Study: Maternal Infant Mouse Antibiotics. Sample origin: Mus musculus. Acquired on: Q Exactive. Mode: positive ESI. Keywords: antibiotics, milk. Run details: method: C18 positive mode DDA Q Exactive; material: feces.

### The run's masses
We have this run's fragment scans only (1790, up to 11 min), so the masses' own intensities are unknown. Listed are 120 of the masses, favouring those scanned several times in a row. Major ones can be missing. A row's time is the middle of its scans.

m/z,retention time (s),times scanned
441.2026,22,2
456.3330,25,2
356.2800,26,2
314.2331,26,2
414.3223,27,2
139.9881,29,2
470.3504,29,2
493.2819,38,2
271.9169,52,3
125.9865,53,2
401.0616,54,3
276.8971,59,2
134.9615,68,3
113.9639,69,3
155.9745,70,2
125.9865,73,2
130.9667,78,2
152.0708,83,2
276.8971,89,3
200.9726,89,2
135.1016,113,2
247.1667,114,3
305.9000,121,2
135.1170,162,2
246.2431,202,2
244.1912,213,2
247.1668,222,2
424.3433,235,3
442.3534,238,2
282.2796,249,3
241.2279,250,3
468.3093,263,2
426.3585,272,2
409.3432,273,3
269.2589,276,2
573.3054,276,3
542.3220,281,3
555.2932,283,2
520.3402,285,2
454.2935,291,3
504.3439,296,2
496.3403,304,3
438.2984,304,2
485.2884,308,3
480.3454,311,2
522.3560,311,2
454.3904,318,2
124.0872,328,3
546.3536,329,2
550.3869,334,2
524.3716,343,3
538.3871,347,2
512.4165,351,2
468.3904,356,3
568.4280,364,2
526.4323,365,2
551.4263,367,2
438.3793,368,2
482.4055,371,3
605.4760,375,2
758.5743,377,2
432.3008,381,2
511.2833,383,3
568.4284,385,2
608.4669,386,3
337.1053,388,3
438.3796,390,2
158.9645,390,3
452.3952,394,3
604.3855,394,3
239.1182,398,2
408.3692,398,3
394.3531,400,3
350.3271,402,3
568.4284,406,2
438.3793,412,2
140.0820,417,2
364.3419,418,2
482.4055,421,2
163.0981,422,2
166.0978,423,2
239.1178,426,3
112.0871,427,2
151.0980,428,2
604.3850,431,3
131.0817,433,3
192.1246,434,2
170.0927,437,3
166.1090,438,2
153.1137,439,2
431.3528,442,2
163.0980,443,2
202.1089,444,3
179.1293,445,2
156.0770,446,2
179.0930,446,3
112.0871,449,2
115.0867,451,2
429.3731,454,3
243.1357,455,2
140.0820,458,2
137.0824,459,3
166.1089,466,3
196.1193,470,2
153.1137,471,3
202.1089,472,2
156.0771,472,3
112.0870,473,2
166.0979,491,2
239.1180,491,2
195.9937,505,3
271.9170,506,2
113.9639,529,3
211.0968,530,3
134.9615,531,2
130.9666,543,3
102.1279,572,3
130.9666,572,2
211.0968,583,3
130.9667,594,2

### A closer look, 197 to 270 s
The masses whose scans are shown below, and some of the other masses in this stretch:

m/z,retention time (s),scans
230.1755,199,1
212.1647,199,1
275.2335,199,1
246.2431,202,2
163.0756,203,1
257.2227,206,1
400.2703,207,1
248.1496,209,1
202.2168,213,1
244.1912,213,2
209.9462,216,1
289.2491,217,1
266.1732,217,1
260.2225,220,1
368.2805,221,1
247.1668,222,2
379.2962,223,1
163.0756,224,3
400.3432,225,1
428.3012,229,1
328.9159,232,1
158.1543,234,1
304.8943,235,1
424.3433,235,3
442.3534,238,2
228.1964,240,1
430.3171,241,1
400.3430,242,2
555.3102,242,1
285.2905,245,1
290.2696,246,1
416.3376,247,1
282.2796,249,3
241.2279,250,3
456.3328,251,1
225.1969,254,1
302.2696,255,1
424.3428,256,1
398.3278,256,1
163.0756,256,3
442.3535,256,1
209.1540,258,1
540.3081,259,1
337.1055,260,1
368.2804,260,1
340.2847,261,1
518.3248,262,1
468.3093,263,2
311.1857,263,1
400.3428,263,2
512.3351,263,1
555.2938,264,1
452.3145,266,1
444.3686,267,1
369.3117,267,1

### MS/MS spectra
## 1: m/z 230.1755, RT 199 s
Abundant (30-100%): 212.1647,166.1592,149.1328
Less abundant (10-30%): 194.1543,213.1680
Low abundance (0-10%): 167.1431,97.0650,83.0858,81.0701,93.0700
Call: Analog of Dodecanedioic acid (O=C(O)CCCCCCCCCCC(=O)O); mass difference -0.9840, +HN -O. Ion C12H24NO3+, neutral C12H23NO3. Treat the relationship as a lead only.
Peak formulas, by exact mass: 81.0701 C6H9+ | 83.0858 C6H11+ | 93.0700 C7H9+ | 97.0650 C6H9O+ | 149.1328 C11H17+ | 166.1592 C11H20N+ loss of CH2O2 + H2O | 167.1431 C11H19O+ loss of CH5NO2 | 194.1543 C12H20NO+ loss of 2 H2O | 212.1647 C12H22NO2+ loss of H2O

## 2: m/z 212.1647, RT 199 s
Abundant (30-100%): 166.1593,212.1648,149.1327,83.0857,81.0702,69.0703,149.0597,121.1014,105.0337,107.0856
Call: The ion is C12H22NO2+. (p = 1.00).
Peak formulas, by exact mass: 69.0703 C5H9+ | 81.0702 C6H9+ | 83.0857 C6H11+ | 105.0337 C7H5O+ | 107.0856 C8H11+ | 121.1014 C9H13+ loss of C3H9NO2 | 149.1327 C11H17+ loss of CH5NO2 | 166.1593 C11H20N+ loss of CH2O2 | 212.1648 C12H22NO2+ precursor

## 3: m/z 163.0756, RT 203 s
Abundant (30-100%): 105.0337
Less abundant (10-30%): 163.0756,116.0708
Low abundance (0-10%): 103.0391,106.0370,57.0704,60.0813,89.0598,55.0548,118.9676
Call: The ion is C10H11O2+. May be an in-source fragment. (p = 1.00).
Peak formulas, by exact mass: 105.0337 C7H5O+ loss of C3H6O | 163.0756 C10H11O2+ precursor

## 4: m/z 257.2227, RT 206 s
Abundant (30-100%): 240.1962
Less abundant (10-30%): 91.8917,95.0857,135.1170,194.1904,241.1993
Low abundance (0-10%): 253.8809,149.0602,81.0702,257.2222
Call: The ion is C14H29N2O2+. (p = 0.97).
Peak formulas, by exact mass: 81.0702 C6H9+ | 95.0857 C7H11+ | 135.1170 C10H15+ | 194.1904 C13H24N+ loss of CH5NO2 | 240.1962 C14H26NO2+ loss of NH3 | 257.2222 C14H29N2O2+ precursor
Candidates, with the chance of each: 23% tetradecanediamide, NC(=O)CCCCCCCCCCCCC(N)=O as [M+H]+ | 5% 13-cyanotridecanoic acid, N#CCCCCCCCCCCCCC(=O)O as [M+NH4]+ | 72% something else

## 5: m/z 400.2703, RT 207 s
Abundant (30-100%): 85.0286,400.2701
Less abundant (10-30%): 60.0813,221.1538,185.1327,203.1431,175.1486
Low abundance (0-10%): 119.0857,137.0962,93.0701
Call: CAR 14:2;O2, C21H37NO6, [M+H]+; acylcarnitine by its class-specific fragments.
Peak formulas, by exact mass: 60.0813 C3H10N+ | 85.0286 C4H5O2+ | 93.0701 C7H9+ | 119.0857 C9H11+ | 137.0962 C9H13O+ | 175.1486 C13H19+ | 185.1327 C14H17+ | 203.1431 C14H19O+ | 221.1538 C14H21O2+ | 400.2701 C21H38NO6+ precursor

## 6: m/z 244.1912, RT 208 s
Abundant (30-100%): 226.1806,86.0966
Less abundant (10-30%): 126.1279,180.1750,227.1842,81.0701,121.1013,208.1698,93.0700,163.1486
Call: The ion is C13H26NO3+. (p = 0.98).
Peak formulas, by exact mass: 81.0701 C6H9+ | 86.0966 C5H12N+ | 93.0700 C7H9+ | 121.1013 C9H13+ | 126.1279 C8H16N+ | 163.1486 C12H19+ | 180.1750 C12H22N+ loss of CH2O2 + H2O | 208.1698 C13H22NO+ loss of 2 H2O | 226.1806 C13H24NO2+ loss of H2O

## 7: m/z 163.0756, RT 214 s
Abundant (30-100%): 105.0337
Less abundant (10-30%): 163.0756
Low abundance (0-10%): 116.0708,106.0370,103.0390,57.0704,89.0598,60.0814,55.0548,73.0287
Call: The ion is C10H11O2+. May be an in-source fragment. (p = 1.00).
Peak formulas, by exact mass: 105.0337 C7H5O+ loss of C3H6O | 163.0756 C10H11O2+ precursor

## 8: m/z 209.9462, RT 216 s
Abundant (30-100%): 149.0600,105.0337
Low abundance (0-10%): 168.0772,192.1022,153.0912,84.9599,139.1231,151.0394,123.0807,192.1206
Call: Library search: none. Formula: undetermined.

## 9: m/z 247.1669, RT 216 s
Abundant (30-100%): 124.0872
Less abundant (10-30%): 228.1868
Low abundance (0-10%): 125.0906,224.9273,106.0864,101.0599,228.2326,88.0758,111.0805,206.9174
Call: The ion is C12H19N6+. (p = 0.97).
Peak formulas, by exact mass: 124.0872 C6H10N3+

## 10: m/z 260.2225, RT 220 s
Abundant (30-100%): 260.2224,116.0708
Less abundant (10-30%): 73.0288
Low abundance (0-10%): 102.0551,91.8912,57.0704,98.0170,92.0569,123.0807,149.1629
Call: Tentatively CCCCCCCCCCNC(C(=O)O)C(C)O or a related isomer (C14H29NO3, [M+H]+). (p = 0.58).
Peak formulas, by exact mass: 57.0704 C4H9+ | 73.0288 C3H5O2+ | 102.0551 C4H8NO2+ | 116.0708 C5H10NO2+ | 123.0807 C8H11O+ | 260.2224 C14H30NO3+ precursor
Candidates for C14H29NO3 [M+H]+, with the chance of each: 36% CCCCCCCCCCNC(C(=O)O)C(C)O | 5% CCCCCCCCC(C)NC(C(=O)O)C(C)O | 59% something else

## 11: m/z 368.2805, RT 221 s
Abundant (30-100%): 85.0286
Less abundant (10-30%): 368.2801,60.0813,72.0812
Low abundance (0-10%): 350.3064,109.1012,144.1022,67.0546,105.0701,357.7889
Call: The ion is C21H38NO4+. (p = 0.99). Class: Fatty Acyls.
Peak formulas, by exact mass: 60.0813 C3H10N+ | 67.0546 C5H7+ | 72.0812 C4H10N+ | 85.0286 C4H5O2+ | 105.0701 C8H9+ | 109.1012 C8H13+ | 144.1022 C7H14NO2+ | 368.2801 C21H38NO4+ precursor

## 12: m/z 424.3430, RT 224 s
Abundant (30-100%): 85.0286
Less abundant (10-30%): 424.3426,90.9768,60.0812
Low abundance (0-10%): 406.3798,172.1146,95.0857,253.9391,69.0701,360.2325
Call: The ion is C25H46NO4+. (p = 0.98). Class: Fatty Acyls.
Peak formulas, by exact mass: 60.0812 C3H10N+ | 69.0701 C5H9+ | 85.0286 C4H5O2+ | 95.0857 C7H11+ | 424.3426 C25H46NO4+ precursor

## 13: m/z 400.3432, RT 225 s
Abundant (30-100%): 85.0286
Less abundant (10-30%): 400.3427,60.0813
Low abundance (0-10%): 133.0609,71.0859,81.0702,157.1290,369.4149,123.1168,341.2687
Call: The ion is C23H46NO4+. (p = 1.00). Class: Fatty Acyls.
Peak formulas, by exact mass: 60.0813 C3H10N+ | 85.0286 C4H5O2+ | 400.3427 C23H46NO4+ precursor

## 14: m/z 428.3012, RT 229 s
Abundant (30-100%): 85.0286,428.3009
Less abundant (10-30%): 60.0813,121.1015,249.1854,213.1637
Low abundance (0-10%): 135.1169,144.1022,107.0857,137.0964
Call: CAR 16:2;O2, C23H41NO6, [M+H]+; acylcarnitine by its class-specific fragments.
Peak formulas, by exact mass: 60.0813 C3H10N+ | 85.0286 C4H5O2+ | 107.0857 C8H11+ | 121.1015 C9H13+ | 135.1169 C10H15+ | 137.0964 C9H13O+ | 144.1022 C7H14NO2+ | 213.1637 C16H21+ | 249.1854 C16H25O2+ | 428.3009 C23H42NO6+ precursor

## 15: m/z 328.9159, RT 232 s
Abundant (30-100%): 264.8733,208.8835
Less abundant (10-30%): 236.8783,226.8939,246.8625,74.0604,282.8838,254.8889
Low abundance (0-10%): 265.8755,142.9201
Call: Likely inorganic or metal-containing ion. (p = 0.80)

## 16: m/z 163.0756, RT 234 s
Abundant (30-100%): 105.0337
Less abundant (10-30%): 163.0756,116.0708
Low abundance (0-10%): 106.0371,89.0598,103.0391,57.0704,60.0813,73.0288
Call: The ion is C10H11O2+. May be an in-source fragment. (p = 1.00).
Peak formulas, by exact mass: 105.0337 C7H5O+ loss of C3H6O | 163.0756 C10H11O2+ precursor

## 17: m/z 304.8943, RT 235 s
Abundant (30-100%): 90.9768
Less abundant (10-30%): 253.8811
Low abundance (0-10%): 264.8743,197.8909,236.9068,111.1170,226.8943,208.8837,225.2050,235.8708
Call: Likely inorganic or metal-containing ion. (p = 0.80)

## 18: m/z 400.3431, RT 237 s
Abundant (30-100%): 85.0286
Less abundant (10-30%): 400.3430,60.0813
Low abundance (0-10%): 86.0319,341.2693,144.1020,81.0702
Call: The ion is C23H46NO4+. (p = 1.00). Class: Fatty Acyls.
Peak formulas, by exact mass: 60.0813 C3H10N+ | 85.0286 C4H5O2+ | 400.3430 C23H46NO4+ precursor

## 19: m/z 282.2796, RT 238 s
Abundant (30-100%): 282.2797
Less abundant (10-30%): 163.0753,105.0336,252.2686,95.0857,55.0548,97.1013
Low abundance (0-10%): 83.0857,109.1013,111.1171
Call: The ion is C18H36NO+. (p = 0.92).
Peak formulas, by exact mass: 55.0548 C4H7+ | 83.0857 C6H11+ | 95.0857 C7H11+ | 97.1013 C7H13+ | 109.1013 C8H13+ | 111.1171 C8H15+ | 252.2686 C17H34N+ loss of CH2O | 282.2797 C18H36NO+ precursor

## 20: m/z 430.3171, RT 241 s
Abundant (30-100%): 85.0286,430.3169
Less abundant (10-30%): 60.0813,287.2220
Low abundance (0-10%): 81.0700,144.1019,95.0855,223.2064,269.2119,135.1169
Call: [M+H]+ of CAR 16:1;O2, C23H43NO6 (rule-based lipid annotation).
Peak formulas, by exact mass: 60.0813 C3H10N+ | 81.0700 C6H9+ | 85.0286 C4H5O2+ | 95.0855 C7H11+ | 135.1169 C10H15+ | 144.1019 C7H14NO2+ | 223.2064 C15H27O+ | 269.2119 C16H29O3+ | 287.2220 C16H31O4+ | 430.3169 C23H44NO6+ precursor

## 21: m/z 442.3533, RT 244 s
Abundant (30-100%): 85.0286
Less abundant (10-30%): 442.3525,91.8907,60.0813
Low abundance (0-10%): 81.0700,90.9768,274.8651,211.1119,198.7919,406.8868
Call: Level 3: CAR 18:1;O | C25H47NO5 | [M+H]+.
Peak formulas, by exact mass: 60.0813 C3H10N+ | 81.0700 C6H9+ | 85.0286 C4H5O2+ | 211.1119 C15H15O+ | 442.3525 C25H48NO5+ precursor

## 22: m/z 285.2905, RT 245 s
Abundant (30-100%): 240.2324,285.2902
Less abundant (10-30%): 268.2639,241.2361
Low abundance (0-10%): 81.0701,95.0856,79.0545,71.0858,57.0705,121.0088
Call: C17H37N2O+; most likely C17H36N2O as [M+H]+. No structure assigned. (p = 0.99).
Peak formulas, by exact mass: 79.0545 C6H7+ | 81.0701 C6H9+ | 95.0856 C7H11+ | 240.2324 C15H30NO+ loss of C2H7N | 268.2639 C17H34NO+ loss of NH3 | 285.2902 C17H37N2O+ precursor

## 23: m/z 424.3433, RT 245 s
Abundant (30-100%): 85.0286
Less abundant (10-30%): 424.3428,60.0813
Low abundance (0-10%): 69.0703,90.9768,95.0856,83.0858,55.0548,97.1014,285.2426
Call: The ion is C25H46NO4+. (p = 1.00). Class: Fatty Acyls.
Peak formulas, by exact mass: 60.0813 C3H10N+ | 69.0703 C5H9+ | 83.0858 C6H11+ | 85.0286 C4H5O2+ | 95.0856 C7H11+ | 424.3428 C25H46NO4+ precursor

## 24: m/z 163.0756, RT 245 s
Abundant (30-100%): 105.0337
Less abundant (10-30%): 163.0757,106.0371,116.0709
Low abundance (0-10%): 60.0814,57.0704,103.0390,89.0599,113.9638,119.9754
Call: The ion is C10H11O2+. May be an in-source fragment. (p = 1.00).
Peak formulas, by exact mass: 105.0337 C7H5O+ loss of C3H6O | 163.0757 C10H11O2+ precursor

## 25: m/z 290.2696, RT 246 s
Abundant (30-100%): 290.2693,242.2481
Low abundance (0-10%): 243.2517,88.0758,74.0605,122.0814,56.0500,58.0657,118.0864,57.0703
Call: The ion is C16H36NO3+. (p = 0.99). Class: Organonitrogen compounds.
Peak formulas, by exact mass: 56.0500 C3H6N+ | 57.0703 C4H9+ | 58.0657 C3H8N+ | 74.0605 C3H8NO+ | 88.0758 C4H10NO+ | 118.0864 C5H12NO2+ | 122.0814 C4H12NO3+ | 242.2481 C15H32NO+ loss of CH4O2 | 290.2693 C16H36NO3+ precursor

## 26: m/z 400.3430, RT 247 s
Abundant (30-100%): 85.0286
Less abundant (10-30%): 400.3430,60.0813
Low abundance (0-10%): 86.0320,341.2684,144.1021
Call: The ion is C23H46NO4+. (p = 1.00). Class: Fatty Acyls.
Peak formulas, by exact mass: 60.0813 C3H10N+ | 85.0286 C4H5O2+ | 400.3430 C23H46NO4+ precursor

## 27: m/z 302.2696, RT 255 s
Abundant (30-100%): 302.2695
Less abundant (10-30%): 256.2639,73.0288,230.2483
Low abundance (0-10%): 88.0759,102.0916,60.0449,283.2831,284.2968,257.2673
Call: C17H36NO3+; most likely C17H35NO3 as [M+H]+. No structure assigned. (p = 0.73).
Peak formulas, by exact mass: 60.0449 C2H6NO+ | 73.0288 C3H5O2+ | 88.0759 C4H10NO+ | 102.0916 C5H12NO+ | 230.2483 C14H32NO+ loss of C3H4O2 | 256.2639 C16H34NO+ loss of CH2O2 | 302.2695 C17H36NO3+ precursor

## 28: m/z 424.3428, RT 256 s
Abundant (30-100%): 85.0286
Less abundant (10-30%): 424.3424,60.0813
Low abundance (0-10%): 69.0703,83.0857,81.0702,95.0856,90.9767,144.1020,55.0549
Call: The ion is C25H46NO4+. (p = 1.00). Class: Fatty Acyls.
Peak formulas, by exact mass: 60.0813 C3H10N+ | 69.0703 C5H9+ | 81.0702 C6H9+ | 83.0857 C6H11+ | 85.0286 C4H5O2+ | 95.0856 C7H11+ | 424.3424 C25H46NO4+ precursor

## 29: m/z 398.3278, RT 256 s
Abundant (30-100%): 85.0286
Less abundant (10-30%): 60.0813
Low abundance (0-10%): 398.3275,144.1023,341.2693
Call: The ion is C23H44NO4+. (p = 1.00). Class: Fatty Acyls.
Peak formulas, by exact mass: 60.0813 C3H10N+ | 85.0286 C4H5O2+ | 398.3275 C23H44NO4+ precursor

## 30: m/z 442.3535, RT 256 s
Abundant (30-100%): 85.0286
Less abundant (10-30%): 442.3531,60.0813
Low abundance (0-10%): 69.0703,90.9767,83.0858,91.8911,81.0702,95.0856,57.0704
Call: Lipid: CAR 18:1;O (C25H47NO5, [M+H]+).
Peak formulas, by exact mass: 57.0704 C4H9+ | 60.0813 C3H10N+ | 69.0703 C5H9+ | 81.0702 C6H9+ | 83.0858 C6H11+ | 85.0286 C4H5O2+ | 95.0856 C7H11+ | 442.3531 C25H48NO5+ precursor

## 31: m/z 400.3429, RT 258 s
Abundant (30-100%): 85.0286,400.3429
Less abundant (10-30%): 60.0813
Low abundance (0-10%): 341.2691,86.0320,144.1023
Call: The ion is C23H46NO4+. (p = 1.00). Class: Fatty Acyls.
Peak formulas, by exact mass: 60.0813 C3H10N+ | 85.0286 C4H5O2+ | 341.2691 C20H37O4+ loss of C3H9N | 400.3429 C23H46NO4+ precursor

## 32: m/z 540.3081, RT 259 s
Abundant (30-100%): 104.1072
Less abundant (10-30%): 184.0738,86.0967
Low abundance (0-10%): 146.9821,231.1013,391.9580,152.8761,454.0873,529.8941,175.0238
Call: C26H48NNaO7P+; most likely C26H48NO7P as [M+Na]+. No structure assigned. (p = 0.95). Class: Glycerophospholipids.
Peak formulas, by exact mass: 86.0967 C5H12N+ | 104.1072 C5H14NO+ | 146.9821 C2H5NaO4P+ | 231.1013 C14H15O3+

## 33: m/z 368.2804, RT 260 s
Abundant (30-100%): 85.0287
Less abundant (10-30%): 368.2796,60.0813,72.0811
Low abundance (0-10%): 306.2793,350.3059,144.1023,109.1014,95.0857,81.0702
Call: The ion is C21H38NO4+. (p = 0.99). Class: Fatty Acyls.
Peak formulas, by exact mass: 60.0813 C3H10N+ | 72.0811 C4H10N+ | 81.0702 C6H9+ | 85.0287 C4H5O2+ | 95.0857 C7H11+ | 109.1014 C8H13+ | 144.1023 C7H14NO2+ | 306.2793 C20H36NO+ loss of CH2O3 | 368.2796 C21H38NO4+ precursor

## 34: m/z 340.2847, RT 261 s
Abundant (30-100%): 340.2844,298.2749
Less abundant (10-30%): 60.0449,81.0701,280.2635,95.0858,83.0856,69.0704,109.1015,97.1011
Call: The ion is C20H38NO3+. (p = 1.00).
Peak formulas, by exact mass: 60.0449 C2H6NO+ | 69.0704 C5H9+ | 81.0701 C6H9+ | 83.0856 C6H11+ | 95.0858 C7H11+ | 97.1011 C7H13+ | 109.1015 C8H13+ | 280.2635 C18H34NO+ loss of C2H4O2 | 298.2749 C18H36NO2+ loss of C2H2O | 340.2844 C20H38NO3+ precursor

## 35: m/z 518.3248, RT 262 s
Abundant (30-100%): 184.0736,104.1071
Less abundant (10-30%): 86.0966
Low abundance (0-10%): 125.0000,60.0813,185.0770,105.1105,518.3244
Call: Appears at about the same time as scan 32, and together they fit one molecule, C26H48NO7P, as [M+Na]+ there and [M+H]+ here. LPC 18:3, C26H48NO7P, [M+H]+; lysophosphatidylcholine by its class-specific fragments.
Peak formulas, by exact mass: 60.0813 C3H10N+ | 86.0966 C5H12N+ | 104.1071 C5H14NO+ | 125.0000 C2H6O4P+ | 184.0736 C5H15NO4P+ | 518.3244 C26H49NO7P+ precursor

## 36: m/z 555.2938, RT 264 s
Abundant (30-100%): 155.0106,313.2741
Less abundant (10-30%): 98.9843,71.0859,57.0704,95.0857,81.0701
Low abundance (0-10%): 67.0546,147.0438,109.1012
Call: Tentatively the lipid LPI 16:0 (C25H49O12P, [M+H-H2O]+). (p = 0.60).
Peak formulas, by exact mass: 57.0704 C4H9+ | 67.0546 C5H7+ | 71.0859 C5H11+ | 81.0701 C6H9+ | 95.0857 C7H11+ | 98.9843 H4O4P+ | 109.1012 C8H13+ | 147.0438 C9H7O2+ | 155.0106 C3H8O5P+ | 313.2741 C19H37O3+

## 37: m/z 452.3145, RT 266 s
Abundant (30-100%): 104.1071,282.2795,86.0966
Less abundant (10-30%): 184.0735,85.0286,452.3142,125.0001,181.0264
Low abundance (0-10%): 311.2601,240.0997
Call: C22H47NO6P+; most likely C22H46NO6P as [M+H]+. No structure assigned. (p = 0.93). Class: Glycerophospholipids.
Peak formulas, by exact mass: 85.0286 C4H5O2+ | 86.0966 C5H12N+ | 104.1071 C5H14NO+ | 125.0001 C2H6O4P+ | 181.0264 C5H10O5P+ | 184.0735 C5H15NO4P+ | 240.0997 C8H19NO5P+ | 282.2795 C18H36NO+ | 452.3142 C22H47NO6P+ precursor

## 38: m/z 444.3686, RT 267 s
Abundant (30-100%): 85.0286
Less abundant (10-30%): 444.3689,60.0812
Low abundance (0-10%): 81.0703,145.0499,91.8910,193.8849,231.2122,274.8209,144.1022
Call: Lipid: CAR 18:0;O (C25H49NO5, [M+H]+).
Peak formulas, by exact mass: 60.0812 C3H10N+ | 81.0703 C6H9+ | 85.0286 C4H5O2+ | 144.1022 C7H14NO2+ | 145.0499 C6H9O4+ | 444.3689 C25H50NO5+ precursor

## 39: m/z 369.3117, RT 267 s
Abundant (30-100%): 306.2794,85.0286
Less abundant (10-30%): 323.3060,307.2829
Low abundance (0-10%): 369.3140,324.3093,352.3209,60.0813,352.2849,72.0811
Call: C21H41N2O3+; most likely C21H40N2O3 as [M+H]+. No structure assigned. (p = 0.90).
Peak formulas, by exact mass: 60.0813 C3H10N+ | 85.0286 C4H5O2+ | 306.2794 C20H36NO+ loss of CH5NO2 | 323.3060 C20H39N2O+ loss of CH2O2 | 369.3140 C21H41N2O3+ precursor

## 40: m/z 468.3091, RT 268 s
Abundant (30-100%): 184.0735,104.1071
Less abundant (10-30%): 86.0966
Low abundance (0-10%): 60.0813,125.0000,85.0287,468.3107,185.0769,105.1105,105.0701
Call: LPC 14:0, C22H46NO7P, [M+H]+; lysophosphatidylcholine by its class-specific fragments.
Peak formulas, by exact mass: 60.0813 C3H10N+ | 85.0287 C4H5O2+ | 86.0966 C5H12N+ | 104.1071 C5H14NO+ | 105.0701 C8H9+ | 125.0000 C2H6O4P+ | 184.0735 C5H15NO4P+ | 468.3107 C22H47NO7P+ precursor

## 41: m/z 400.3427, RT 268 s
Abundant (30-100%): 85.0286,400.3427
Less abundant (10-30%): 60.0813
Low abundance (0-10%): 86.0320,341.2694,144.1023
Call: The ion is C23H46NO4+. (p = 1.00). Class: Fatty Acyls.
Peak formulas, by exact mass: 60.0813 C3H10N+ | 85.0286 C4H5O2+ | 341.2694 C20H37O4+ loss of C3H9N | 400.3427 C23H46NO4+ precursor

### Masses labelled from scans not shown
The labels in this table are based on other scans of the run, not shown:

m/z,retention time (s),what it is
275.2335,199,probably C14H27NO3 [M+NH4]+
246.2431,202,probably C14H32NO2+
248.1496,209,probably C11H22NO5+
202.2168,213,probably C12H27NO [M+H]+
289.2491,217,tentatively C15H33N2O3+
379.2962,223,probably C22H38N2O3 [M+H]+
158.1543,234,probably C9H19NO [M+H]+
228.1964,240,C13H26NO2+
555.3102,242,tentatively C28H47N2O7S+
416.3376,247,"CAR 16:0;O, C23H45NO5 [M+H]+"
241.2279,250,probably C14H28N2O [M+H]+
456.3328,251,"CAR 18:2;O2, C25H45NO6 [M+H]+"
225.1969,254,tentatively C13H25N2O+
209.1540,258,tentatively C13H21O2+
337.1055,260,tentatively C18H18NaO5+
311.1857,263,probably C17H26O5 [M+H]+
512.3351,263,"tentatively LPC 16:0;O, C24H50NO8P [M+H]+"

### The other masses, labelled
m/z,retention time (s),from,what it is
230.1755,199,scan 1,C12H24NO3+
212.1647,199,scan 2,C12H22NO2+
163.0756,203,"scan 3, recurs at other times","C10H11O2+ (perhaps background, or a peak's tail)"
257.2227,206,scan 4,C14H29N2O2+
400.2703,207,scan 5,"CAR 14:2;O2, C21H37NO6 [M+H]+"
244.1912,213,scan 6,C13H26NO3+
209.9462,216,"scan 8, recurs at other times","unknown (perhaps background, or a peak's tail)"
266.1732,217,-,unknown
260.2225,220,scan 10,"tentatively CCCCCCCCCCNC(C(=O)O)C(C)O or an isomer, C14H29NO3 [M+H]+"
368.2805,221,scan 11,C21H38NO4+
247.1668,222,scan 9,C12H19N6+
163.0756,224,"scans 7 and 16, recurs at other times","C10H11O2+ (perhaps background, or a peak's tail)"
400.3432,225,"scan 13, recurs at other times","C23H46NO4+ (perhaps background, or a peak's tail)"
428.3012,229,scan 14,"CAR 16:2;O2, C23H41NO6 [M+H]+"
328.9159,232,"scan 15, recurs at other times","probably an inorganic or metal-containing ion (perhaps background, or a peak's tail)"
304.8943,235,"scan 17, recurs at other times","probably an inorganic or metal-containing ion (perhaps background, or a peak's tail)"
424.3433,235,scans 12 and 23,C25H46NO4+
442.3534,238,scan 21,"CAR 18:1;O, C25H47NO5 [M+H]+"
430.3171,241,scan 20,"CAR 16:1;O2, C23H43NO6 [M+H]+"
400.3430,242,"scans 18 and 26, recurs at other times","C23H46NO4+ (perhaps background, or a peak's tail)"
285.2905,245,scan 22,probably C17H36N2O [M+H]+
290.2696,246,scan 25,C16H36NO3+
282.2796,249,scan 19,C18H36NO+
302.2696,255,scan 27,probably C17H35NO3 [M+H]+
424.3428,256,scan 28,C25H46NO4+
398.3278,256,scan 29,C23H44NO4+
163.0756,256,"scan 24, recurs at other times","C10H11O2+ (perhaps background, or a peak's tail)"
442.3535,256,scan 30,"CAR 18:1;O, C25H47NO5 [M+H]+"
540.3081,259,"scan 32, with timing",probably [M+Na]+ of the molecule that gives 518.3248 (LPC 18:3)
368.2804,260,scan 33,C21H38NO4+
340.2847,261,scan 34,C20H38NO3+
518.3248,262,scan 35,"LPC 18:3, C26H48NO7P [M+H]+"
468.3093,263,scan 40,"LPC 14:0, C22H46NO7P [M+H]+"
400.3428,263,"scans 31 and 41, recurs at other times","C23H46NO4+ (perhaps background, or a peak's tail)"
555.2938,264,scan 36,"tentatively LPI 16:0, C25H49O12P [M+H-H2O]+"
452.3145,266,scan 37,probably C22H46NO6P [M+H]+
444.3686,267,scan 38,"CAR 18:0;O, C25H49NO5 [M+H]+"
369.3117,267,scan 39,probably C21H40N2O3 [M+H]+

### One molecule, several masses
- At 262 s, 2 masses probably come from one molecule, LPC 18:3 (C26H48NO7P): 518.3248 [M+H]+ and 540.3081 [M+Na]+.